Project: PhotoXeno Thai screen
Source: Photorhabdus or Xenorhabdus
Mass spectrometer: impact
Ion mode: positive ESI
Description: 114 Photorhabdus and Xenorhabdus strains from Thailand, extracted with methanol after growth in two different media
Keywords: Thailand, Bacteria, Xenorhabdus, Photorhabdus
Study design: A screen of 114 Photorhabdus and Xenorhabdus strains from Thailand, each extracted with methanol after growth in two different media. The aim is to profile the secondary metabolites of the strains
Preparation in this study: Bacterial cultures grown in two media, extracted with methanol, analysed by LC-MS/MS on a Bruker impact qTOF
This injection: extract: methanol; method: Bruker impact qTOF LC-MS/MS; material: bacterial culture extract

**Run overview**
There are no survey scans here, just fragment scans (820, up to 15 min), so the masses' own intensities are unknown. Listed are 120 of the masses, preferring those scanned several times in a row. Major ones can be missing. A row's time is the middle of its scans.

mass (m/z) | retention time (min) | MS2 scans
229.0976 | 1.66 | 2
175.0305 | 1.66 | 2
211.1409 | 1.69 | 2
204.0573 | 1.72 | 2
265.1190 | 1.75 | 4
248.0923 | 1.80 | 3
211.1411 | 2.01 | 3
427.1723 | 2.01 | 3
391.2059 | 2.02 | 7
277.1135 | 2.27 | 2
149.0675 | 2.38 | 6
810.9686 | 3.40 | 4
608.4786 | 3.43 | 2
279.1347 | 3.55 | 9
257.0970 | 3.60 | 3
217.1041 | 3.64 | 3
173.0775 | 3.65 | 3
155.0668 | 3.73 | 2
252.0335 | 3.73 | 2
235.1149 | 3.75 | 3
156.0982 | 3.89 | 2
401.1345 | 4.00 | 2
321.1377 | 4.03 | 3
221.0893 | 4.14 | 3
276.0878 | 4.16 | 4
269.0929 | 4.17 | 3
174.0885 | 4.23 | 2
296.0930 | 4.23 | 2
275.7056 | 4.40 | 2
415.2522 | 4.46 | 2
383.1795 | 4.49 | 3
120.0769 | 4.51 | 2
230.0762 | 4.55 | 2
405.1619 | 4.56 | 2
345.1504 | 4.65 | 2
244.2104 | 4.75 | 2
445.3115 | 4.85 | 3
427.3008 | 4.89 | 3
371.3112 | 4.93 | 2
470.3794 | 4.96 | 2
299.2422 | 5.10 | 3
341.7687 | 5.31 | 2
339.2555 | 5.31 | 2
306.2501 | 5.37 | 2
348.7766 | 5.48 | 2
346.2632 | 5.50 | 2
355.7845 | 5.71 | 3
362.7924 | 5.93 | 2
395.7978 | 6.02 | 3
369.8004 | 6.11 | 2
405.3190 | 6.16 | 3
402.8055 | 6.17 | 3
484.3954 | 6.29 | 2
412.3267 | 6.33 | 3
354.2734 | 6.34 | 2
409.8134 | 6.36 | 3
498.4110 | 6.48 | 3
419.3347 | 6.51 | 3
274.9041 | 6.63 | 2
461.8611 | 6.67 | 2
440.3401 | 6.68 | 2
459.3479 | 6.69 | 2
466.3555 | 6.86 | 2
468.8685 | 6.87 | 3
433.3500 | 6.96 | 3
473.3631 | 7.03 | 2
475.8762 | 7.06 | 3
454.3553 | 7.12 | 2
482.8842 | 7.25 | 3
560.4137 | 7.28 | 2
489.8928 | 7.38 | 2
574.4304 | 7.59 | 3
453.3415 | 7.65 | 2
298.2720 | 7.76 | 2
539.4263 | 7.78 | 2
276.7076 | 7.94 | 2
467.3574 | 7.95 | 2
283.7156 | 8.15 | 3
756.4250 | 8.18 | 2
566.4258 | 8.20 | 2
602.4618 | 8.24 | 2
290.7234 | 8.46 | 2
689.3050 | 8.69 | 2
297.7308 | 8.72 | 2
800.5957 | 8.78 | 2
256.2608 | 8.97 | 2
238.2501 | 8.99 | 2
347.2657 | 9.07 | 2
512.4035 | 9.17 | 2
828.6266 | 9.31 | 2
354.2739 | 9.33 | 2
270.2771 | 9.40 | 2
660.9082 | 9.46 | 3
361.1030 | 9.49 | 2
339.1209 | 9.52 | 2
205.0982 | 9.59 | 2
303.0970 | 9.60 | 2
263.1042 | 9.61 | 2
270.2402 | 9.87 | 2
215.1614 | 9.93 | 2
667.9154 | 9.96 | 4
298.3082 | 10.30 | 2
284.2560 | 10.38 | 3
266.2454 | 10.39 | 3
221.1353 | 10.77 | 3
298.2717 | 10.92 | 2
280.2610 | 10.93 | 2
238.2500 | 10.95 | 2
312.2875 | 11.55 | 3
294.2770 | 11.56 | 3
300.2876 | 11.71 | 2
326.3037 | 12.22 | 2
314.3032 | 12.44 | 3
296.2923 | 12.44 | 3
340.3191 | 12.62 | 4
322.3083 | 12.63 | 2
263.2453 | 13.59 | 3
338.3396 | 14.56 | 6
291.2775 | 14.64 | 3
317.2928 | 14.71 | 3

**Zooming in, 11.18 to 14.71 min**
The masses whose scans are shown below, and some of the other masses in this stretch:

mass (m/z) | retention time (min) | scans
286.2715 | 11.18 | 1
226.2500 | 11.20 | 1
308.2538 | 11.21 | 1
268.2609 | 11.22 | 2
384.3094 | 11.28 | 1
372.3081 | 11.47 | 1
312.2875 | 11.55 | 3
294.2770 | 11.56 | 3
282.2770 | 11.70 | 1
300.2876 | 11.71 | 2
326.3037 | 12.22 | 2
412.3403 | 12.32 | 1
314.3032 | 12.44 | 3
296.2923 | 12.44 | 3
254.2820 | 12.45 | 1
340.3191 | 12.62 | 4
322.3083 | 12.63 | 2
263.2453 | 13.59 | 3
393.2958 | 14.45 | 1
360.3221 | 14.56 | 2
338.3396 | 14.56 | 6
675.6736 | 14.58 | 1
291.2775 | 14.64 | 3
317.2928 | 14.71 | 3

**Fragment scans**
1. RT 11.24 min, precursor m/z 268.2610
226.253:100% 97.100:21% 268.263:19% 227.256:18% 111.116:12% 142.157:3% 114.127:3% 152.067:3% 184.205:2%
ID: The ion is C17H34NO+. Estimated probability 0.98.
Annotated peaks:
  97.100 = C7H13+
  111.116 = C8H15+
  226.253 = C15H32N+ loss of C2H2O
  268.263 = C17H34NO+ precursor
Possible structures for C17H33NO [M+H]+ (probability):
  0.10 CCCCC=CCCCCCCCCCNC(C)=O (in silico)
  0.90 not listed

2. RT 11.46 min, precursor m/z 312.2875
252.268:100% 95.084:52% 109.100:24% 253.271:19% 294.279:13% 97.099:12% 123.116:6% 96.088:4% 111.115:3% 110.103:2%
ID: Tentative composition C19H38NO2+. Estimated probability 0.74.
Annotated peaks:
  95.084 = C7H11+
  97.099 = C7H13+
  109.100 = C8H13+
  123.116 = C9H15+
  252.268 = C17H34N+ loss of C2H4O2
  294.279 = C19H36NO+ loss of H2O

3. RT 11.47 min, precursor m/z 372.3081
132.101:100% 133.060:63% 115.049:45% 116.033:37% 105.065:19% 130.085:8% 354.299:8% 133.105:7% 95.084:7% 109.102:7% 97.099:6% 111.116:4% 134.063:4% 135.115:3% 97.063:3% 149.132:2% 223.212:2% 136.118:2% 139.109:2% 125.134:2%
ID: The ion is C21H42NO4+. Estimated probability 0.92.
Annotated peaks:
  95.084 = C7H11+
  97.099 = C7H13+
  109.102 = C8H13+
  111.116 = C8H15+
  116.033 = C4H6NO3+
  130.085 = C6H12NO2+
  132.101 = C6H14NO2+
  354.299 = C21H40NO3+ loss of H2O

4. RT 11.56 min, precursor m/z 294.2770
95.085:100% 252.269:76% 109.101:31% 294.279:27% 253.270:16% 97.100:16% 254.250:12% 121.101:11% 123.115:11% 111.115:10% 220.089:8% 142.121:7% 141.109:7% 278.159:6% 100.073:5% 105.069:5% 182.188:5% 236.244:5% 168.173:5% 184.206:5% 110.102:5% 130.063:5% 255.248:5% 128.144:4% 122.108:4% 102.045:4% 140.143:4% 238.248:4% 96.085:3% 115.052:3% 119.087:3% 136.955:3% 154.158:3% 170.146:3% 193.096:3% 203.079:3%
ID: The ion is C19H36NO+. Another ion of the same compound would help confirm this. Estimated probability 0.92.
Annotated peaks:
  95.085 = C7H11+
  97.100 = C7H13+
  100.073 = C5H10NO+
  105.069 = C8H9+
  109.101 = C8H13+
  111.115 = C8H15+
  121.101 = C9H13+
  123.115 = C9H15+
  128.144 = C8H18N+
  142.121 = C8H16NO+
  168.173 = C11H22N+
  182.188 = C12H24N+
  184.206 = C12H26N+
  252.269 = C17H34N+ loss of C2H2O
  294.279 = C19H36NO+ precursor

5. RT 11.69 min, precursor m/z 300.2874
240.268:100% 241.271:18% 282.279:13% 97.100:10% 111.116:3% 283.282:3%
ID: C18H38NO2+; most likely C18H37NO2 as [M+H]+. No structure assigned. Estimated probability 0.98.
Annotated peaks:
  97.100 = C7H13+
  240.268 = C16H34N+ loss of C2H4O2
  282.279 = C18H36NO+ loss of H2O
Possible structures for C18H37NO2 [M+H]+ (probability):
  0.22 N-[(2S,3R)-3-hydroxyhexadecan-2-yl]acetamide, CCCCCCCCCCCCCC(O)C(C)NC(C)=O
  0.18 N-(16-hydroxyhexadecyl)acetamide, CC(=O)NCCCCCCCCCCCCCCCCO
  0.03 N-(2-hydroxyhexadecan-6-yl)acetamide, CCCCCCCCCCC(CCCC(C)O)NC(C)=O
  0.57 not listed

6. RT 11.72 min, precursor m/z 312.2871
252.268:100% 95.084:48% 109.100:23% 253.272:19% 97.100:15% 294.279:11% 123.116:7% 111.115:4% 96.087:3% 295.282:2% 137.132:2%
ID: Tentative composition C19H38NO2+. Estimated probability 0.74.
Annotated peaks:
  95.084 = C7H11+
  97.100 = C7H13+
  109.100 = C8H13+
  123.116 = C9H15+
  252.268 = C17H34N+ loss of C2H4O2
  294.279 = C19H36NO+ loss of H2O

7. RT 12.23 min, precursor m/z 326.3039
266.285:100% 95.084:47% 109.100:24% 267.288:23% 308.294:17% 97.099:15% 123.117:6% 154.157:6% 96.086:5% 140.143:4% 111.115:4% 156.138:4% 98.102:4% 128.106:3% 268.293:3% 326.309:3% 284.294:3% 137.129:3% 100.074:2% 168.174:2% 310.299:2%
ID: Tentative composition C20H40NO2+. Estimated probability 0.79.
Annotated peaks:
  95.084 = C7H11+
  97.099 = C7H13+
  109.100 = C8H13+
  123.117 = C9H15+
  140.143 = C9H18N+
  154.157 = C10H20N+
  266.285 = C18H36N+ loss of C2H4O2
  308.294 = C20H38NO+ loss of H2O

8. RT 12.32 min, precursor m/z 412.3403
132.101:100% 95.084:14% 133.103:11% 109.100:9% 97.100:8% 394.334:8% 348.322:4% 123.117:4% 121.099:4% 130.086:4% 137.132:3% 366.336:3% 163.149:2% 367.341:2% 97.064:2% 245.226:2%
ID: The ion is C24H46NO4+. Estimated probability 1.00. Likely class: Carboxylic acids and derivatives.
Annotated peaks:
  95.084 = C7H11+
  97.100 = C7H13+
  109.100 = C8H13+
  121.099 = C9H13+
  123.117 = C9H15+
  132.101 = C6H14NO2+
  348.322 = C23H42NO+ loss of CH2O2 + H2O
  394.334 = C24H44NO3+ loss of H2O

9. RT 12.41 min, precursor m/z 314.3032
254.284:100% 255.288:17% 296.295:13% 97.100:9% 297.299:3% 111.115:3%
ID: C19H40NO2+; most likely C19H39NO2 as [M+H]+. No structure assigned. Estimated probability 0.99. Likely class: Carboxylic acids and derivatives.
Annotated peaks:
  97.100 = C7H13+
  254.284 = C17H36N+ loss of C2H4O2
  296.295 = C19H38NO+ loss of H2O
Possible structures for C19H39NO2 [M+H]+ (probability):
  0.10 CCCCCCCCCCCCCCC(O)C(C)NC(C)=O (in silico)
  0.90 not listed

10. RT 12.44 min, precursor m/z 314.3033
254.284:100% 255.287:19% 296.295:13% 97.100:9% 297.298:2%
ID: C19H40NO2+; most likely C19H39NO2 as [M+H]+. No structure assigned. Estimated probability 0.99.
Annotated peaks:
  97.100 = C7H13+
  254.284 = C17H36N+ loss of C2H4O2
  296.295 = C19H38NO+ loss of H2O
Possible structures for C19H39NO2 [M+H]+ (probability):
  0.10 CCCCCCCCCCCCCCC(O)C(C)NC(C)=O (in silico)
  0.90 not listed

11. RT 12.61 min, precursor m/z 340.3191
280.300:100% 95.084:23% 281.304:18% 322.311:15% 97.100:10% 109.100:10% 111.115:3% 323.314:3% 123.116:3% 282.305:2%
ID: C21H42NO2+; most likely C21H41NO2 as [M+H]+. No structure assigned. Estimated probability 0.97.
Annotated peaks:
  95.084 = C7H11+
  97.100 = C7H13+
  109.100 = C8H13+
  280.300 = C19H38N+ loss of C2H4O2
  322.311 = C21H40NO+ loss of H2O

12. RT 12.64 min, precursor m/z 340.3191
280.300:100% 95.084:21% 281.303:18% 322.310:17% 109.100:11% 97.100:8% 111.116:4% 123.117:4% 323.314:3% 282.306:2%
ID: C21H42NO2+; most likely C21H41NO2 as [M+H]+. No structure assigned. Estimated probability 0.97.
Annotated peaks:
  95.084 = C7H11+
  97.100 = C7H13+
  109.100 = C8H13+
  280.300 = C19H38N+ loss of C2H4O2
  322.310 = C21H40NO+ loss of H2O

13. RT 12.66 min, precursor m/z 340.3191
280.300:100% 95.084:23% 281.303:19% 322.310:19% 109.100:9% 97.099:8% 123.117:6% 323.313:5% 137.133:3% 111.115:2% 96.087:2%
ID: C21H42NO2+; most likely C21H41NO2 as [M+H]+. No structure assigned. Estimated probability 0.97.
Annotated peaks:
  95.084 = C7H11+
  97.099 = C7H13+
  109.100 = C8H13+
  123.117 = C9H15+
  280.300 = C19H38N+ loss of C2H4O2
  322.310 = C21H40NO+ loss of H2O

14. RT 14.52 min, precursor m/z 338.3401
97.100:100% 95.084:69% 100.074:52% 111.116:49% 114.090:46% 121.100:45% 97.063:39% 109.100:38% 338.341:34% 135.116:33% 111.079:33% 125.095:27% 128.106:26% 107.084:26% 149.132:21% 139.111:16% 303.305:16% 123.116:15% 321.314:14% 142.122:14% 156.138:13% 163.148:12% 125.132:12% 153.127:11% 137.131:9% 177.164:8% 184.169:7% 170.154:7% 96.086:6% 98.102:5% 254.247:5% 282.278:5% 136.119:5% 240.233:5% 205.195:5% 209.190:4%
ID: C22H43NO, [M+H]+: FA 22:1 amide or an isomer (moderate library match). Double-bond position and branching are not determined.
Annotated peaks:
  95.084 = C7H11+
  97.100 = C7H13+
  100.074 = C5H10NO+
  107.084 = C8H11+
  109.100 = C8H13+
  111.116 = C8H15+
  114.090 = C6H12NO+
  121.100 = C9H13+
  123.116 = C9H15+
  125.095 = C8H13O+
  128.106 = C7H14NO+
  135.116 = C10H15+
  137.131 = C10H17+
  139.111 = C9H15O+
  142.122 = C8H16NO+
  149.132 = C11H17+
  153.127 = C10H17O+
  156.138 = C9H18NO+
  163.148 = C12H19+
  170.154 = C10H20NO+
  177.164 = C13H21+
  184.169 = C11H22NO+
  303.305 = C22H39+ loss of H2O + NH3
  321.314 = C22H41O+ loss of NH3
  338.341 = C22H44NO+ precursor

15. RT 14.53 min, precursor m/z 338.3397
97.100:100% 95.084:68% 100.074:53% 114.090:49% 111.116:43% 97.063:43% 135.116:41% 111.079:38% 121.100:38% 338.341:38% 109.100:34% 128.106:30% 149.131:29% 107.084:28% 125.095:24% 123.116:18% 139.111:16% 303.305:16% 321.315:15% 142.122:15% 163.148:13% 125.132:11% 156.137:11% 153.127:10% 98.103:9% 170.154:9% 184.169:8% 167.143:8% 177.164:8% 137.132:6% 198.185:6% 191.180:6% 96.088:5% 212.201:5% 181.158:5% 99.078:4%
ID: Tentative: FA 22:1 amide (C22H43NO, [M+H]+). (fatty acid amide).
Annotated peaks:
  95.084 = C7H11+
  97.100 = C7H13+
  100.074 = C5H10NO+
  107.084 = C8H11+
  109.100 = C8H13+
  111.116 = C8H15+
  114.090 = C6H12NO+
  121.100 = C9H13+
  123.116 = C9H15+
  125.095 = C8H13O+
  128.106 = C7H14NO+
  135.116 = C10H15+
  137.132 = C10H17+
  139.111 = C9H15O+
  142.122 = C8H16NO+
  149.131 = C11H17+
  153.127 = C10H17O+
  156.137 = C9H18NO+
  163.148 = C12H19+
  167.143 = C11H19O+
  170.154 = C10H20NO+
  177.164 = C13H21+
  181.158 = C12H21O+
  184.169 = C11H22NO+
  198.185 = C12H24NO+
  212.201 = C13H26NO+
  303.305 = C22H39+ loss of H2O + NH3
  321.315 = C22H41O+ loss of NH3
  338.341 = C22H44NO+ precursor

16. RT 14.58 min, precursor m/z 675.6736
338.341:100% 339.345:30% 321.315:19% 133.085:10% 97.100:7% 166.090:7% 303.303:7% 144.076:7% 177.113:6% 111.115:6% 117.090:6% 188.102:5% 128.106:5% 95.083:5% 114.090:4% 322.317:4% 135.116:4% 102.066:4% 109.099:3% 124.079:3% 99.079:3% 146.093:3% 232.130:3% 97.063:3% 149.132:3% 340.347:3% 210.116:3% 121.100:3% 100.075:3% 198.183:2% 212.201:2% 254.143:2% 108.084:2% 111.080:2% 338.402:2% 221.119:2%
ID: Appears at about the same time as scan 14, and the two masses fit one molecule, C22H43NO, as [M+H]+ there and [2M+H]+ here. Tentatively the lipid FA 22:1 amide (C22H43NO, [2M+H]+). Another ion of the same compound would help confirm this. Estimated probability 0.58.
Annotated peaks:
  95.083 = C7H11+
  97.100 = C7H13+
  111.115 = C8H15+
  114.090 = C6H12NO+
  117.090 = C6H13O2+
  128.106 = C7H14NO+
  303.303 = C22H39+
  321.315 = C22H41O+
  338.341 = C22H44NO+

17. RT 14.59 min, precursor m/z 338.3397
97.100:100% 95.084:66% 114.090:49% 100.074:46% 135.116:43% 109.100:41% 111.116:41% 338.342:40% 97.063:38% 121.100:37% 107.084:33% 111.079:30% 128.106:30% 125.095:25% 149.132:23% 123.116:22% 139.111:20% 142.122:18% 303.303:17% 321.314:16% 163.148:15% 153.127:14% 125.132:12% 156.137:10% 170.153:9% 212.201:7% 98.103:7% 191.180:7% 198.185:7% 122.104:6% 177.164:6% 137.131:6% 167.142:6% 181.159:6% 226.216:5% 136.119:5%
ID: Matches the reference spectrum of FA 22:1 amide: C22H43NO, ion [M+H]+. Belongs to fatty acid amide.
Annotated peaks:
  95.084 = C7H11+
  97.100 = C7H13+
  100.074 = C5H10NO+
  107.084 = C8H11+
  109.100 = C8H13+
  111.116 = C8H15+
  114.090 = C6H12NO+
  121.100 = C9H13+
  123.116 = C9H15+
  125.095 = C8H13O+
  128.106 = C7H14NO+
  135.116 = C10H15+
  137.131 = C10H17+
  139.111 = C9H15O+
  142.122 = C8H16NO+
  149.132 = C11H17+
  153.127 = C10H17O+
  156.137 = C9H18NO+
  163.148 = C12H19+
  167.142 = C11H19O+
  170.153 = C10H20NO+
  177.164 = C13H21+
  181.159 = C12H21O+
  198.185 = C12H24NO+
  212.201 = C13H26NO+
  303.303 = C22H39+ loss of H2O + NH3
  321.314 = C22H41O+ loss of NH3
  338.342 = C22H44NO+ precursor

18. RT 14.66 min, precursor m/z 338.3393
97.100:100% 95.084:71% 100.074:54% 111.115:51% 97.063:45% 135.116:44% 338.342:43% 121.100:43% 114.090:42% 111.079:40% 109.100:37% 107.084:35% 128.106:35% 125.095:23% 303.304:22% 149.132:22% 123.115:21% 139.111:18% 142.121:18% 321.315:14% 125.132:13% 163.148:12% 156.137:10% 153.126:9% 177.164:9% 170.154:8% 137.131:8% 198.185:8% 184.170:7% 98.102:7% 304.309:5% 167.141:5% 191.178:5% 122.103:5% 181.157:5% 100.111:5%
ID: Level 3: C22H43NO | [M+H]+ | FA 22:1 amide or isomer.
Annotated peaks:
  95.084 = C7H11+
  97.100 = C7H13+
  100.074 = C5H10NO+
  107.084 = C8H11+
  109.100 = C8H13+
  111.115 = C8H15+
  114.090 = C6H12NO+
  121.100 = C9H13+
  123.115 = C9H15+
  125.095 = C8H13O+
  128.106 = C7H14NO+
  135.116 = C10H15+
  137.131 = C10H17+
  139.111 = C9H15O+
  142.121 = C8H16NO+
  149.132 = C11H17+
  153.126 = C10H17O+
  156.137 = C9H18NO+
  163.148 = C12H19+
  167.141 = C11H19O+
  170.154 = C10H20NO+
  177.164 = C13H21+
  181.157 = C12H21O+
  184.170 = C11H22NO+
  198.185 = C12H24NO+
  303.304 = C22H39+ loss of H2O + NH3
  321.315 = C22H41O+ loss of NH3
  338.342 = C22H44NO+ precursor

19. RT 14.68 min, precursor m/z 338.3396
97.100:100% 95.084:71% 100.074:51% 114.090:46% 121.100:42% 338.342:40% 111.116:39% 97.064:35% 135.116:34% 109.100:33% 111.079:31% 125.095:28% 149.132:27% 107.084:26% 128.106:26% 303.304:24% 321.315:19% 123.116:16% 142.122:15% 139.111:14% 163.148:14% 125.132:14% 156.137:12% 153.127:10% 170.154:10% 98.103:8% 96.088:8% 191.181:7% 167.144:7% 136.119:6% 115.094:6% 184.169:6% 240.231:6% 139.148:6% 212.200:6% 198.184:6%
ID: C22H43NO, [M+H]+: FA 22:1 amide or an isomer (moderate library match). (fatty acid amide).
Annotated peaks:
  95.084 = C7H11+
  97.100 = C7H13+
  100.074 = C5H10NO+
  107.084 = C8H11+
  109.100 = C8H13+
  111.116 = C8H15+
  114.090 = C6H12NO+
  121.100 = C9H13+
  123.116 = C9H15+
  125.095 = C8H13O+
  128.106 = C7H14NO+
  135.116 = C10H15+
  139.111 = C9H15O+
  142.122 = C8H16NO+
  149.132 = C11H17+
  153.127 = C10H17O+
  156.137 = C9H18NO+
  163.148 = C12H19+
  167.144 = C11H19O+
  170.154 = C10H20NO+
  184.169 = C11H22NO+
  198.184 = C12H24NO+
  212.200 = C13H26NO+
  303.304 = C22H39+ loss of H2O + NH3
  321.315 = C22H41O+ loss of NH3
  338.342 = C22H44NO+ precursor

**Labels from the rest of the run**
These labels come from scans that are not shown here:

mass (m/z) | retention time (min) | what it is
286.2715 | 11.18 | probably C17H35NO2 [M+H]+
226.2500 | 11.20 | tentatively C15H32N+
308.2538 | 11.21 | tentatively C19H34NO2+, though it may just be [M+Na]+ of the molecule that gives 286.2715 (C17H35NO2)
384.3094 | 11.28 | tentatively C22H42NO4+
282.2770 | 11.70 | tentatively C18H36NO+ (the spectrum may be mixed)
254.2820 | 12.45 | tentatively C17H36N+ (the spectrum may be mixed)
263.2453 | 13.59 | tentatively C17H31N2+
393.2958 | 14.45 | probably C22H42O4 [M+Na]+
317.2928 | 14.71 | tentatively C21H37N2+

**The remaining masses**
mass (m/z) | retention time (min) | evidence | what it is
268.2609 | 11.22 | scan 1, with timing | probably [M+H-H2O]+ of the molecule that gives 286.2715 (C17H35NO2)
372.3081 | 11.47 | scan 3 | C21H42NO4+
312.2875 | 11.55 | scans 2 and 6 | tentatively C19H38NO2+
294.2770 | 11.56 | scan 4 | probably C19H36NO+
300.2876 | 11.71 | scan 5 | probably C18H37NO2 [M+H]+
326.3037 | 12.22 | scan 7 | tentatively C20H40NO2+
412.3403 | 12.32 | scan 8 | C24H46NO4+
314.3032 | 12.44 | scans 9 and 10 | probably C19H39NO2 [M+H]+
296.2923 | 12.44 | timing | probably [M+H-H2O]+ of the molecule that gives 314.3032 (C19H39NO2)
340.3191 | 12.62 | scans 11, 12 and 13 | probably C21H41NO2 [M+H]+
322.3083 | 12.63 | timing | probably [M+H-H2O]+ of the molecule that gives 340.3191 (C21H41NO2)
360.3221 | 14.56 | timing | probably [M+Na]+ of the molecule that gives 338.3396 (putatively FA 22:1 amide), usually a lab contaminant
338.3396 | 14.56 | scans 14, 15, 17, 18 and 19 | putatively FA 22:1 amide, C22H43NO [M+H]+, usually a lab contaminant
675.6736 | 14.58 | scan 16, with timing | probably [2M+H]+ of the molecule that gives 338.3396 (putatively FA 22:1 amide), usually a lab contaminant
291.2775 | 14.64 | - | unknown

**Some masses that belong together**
- At 11.18 min, 2 masses probably come from one molecule, C17H35NO2: 286.2715 [M+H]+ and 268.2609 [M+H-H2O]+.
- At 12.44 min, 2 masses probably come from one molecule, C19H39NO2: 314.3032 [M+H]+ and 296.2923 [M+H-H2O]+.
- At 12.62 min, 2 masses probably come from one molecule, C21H41NO2: 340.3191 [M+H]+ and 322.3083 [M+H-H2O]+.
- At 14.56 min, 3 masses probably come from one molecule, putatively FA 22:1 amide (C22H43NO), usually a lab contaminant: 338.3396 [M+H]+, 360.3221 [M+Na]+ and 675.6736 [2M+H]+.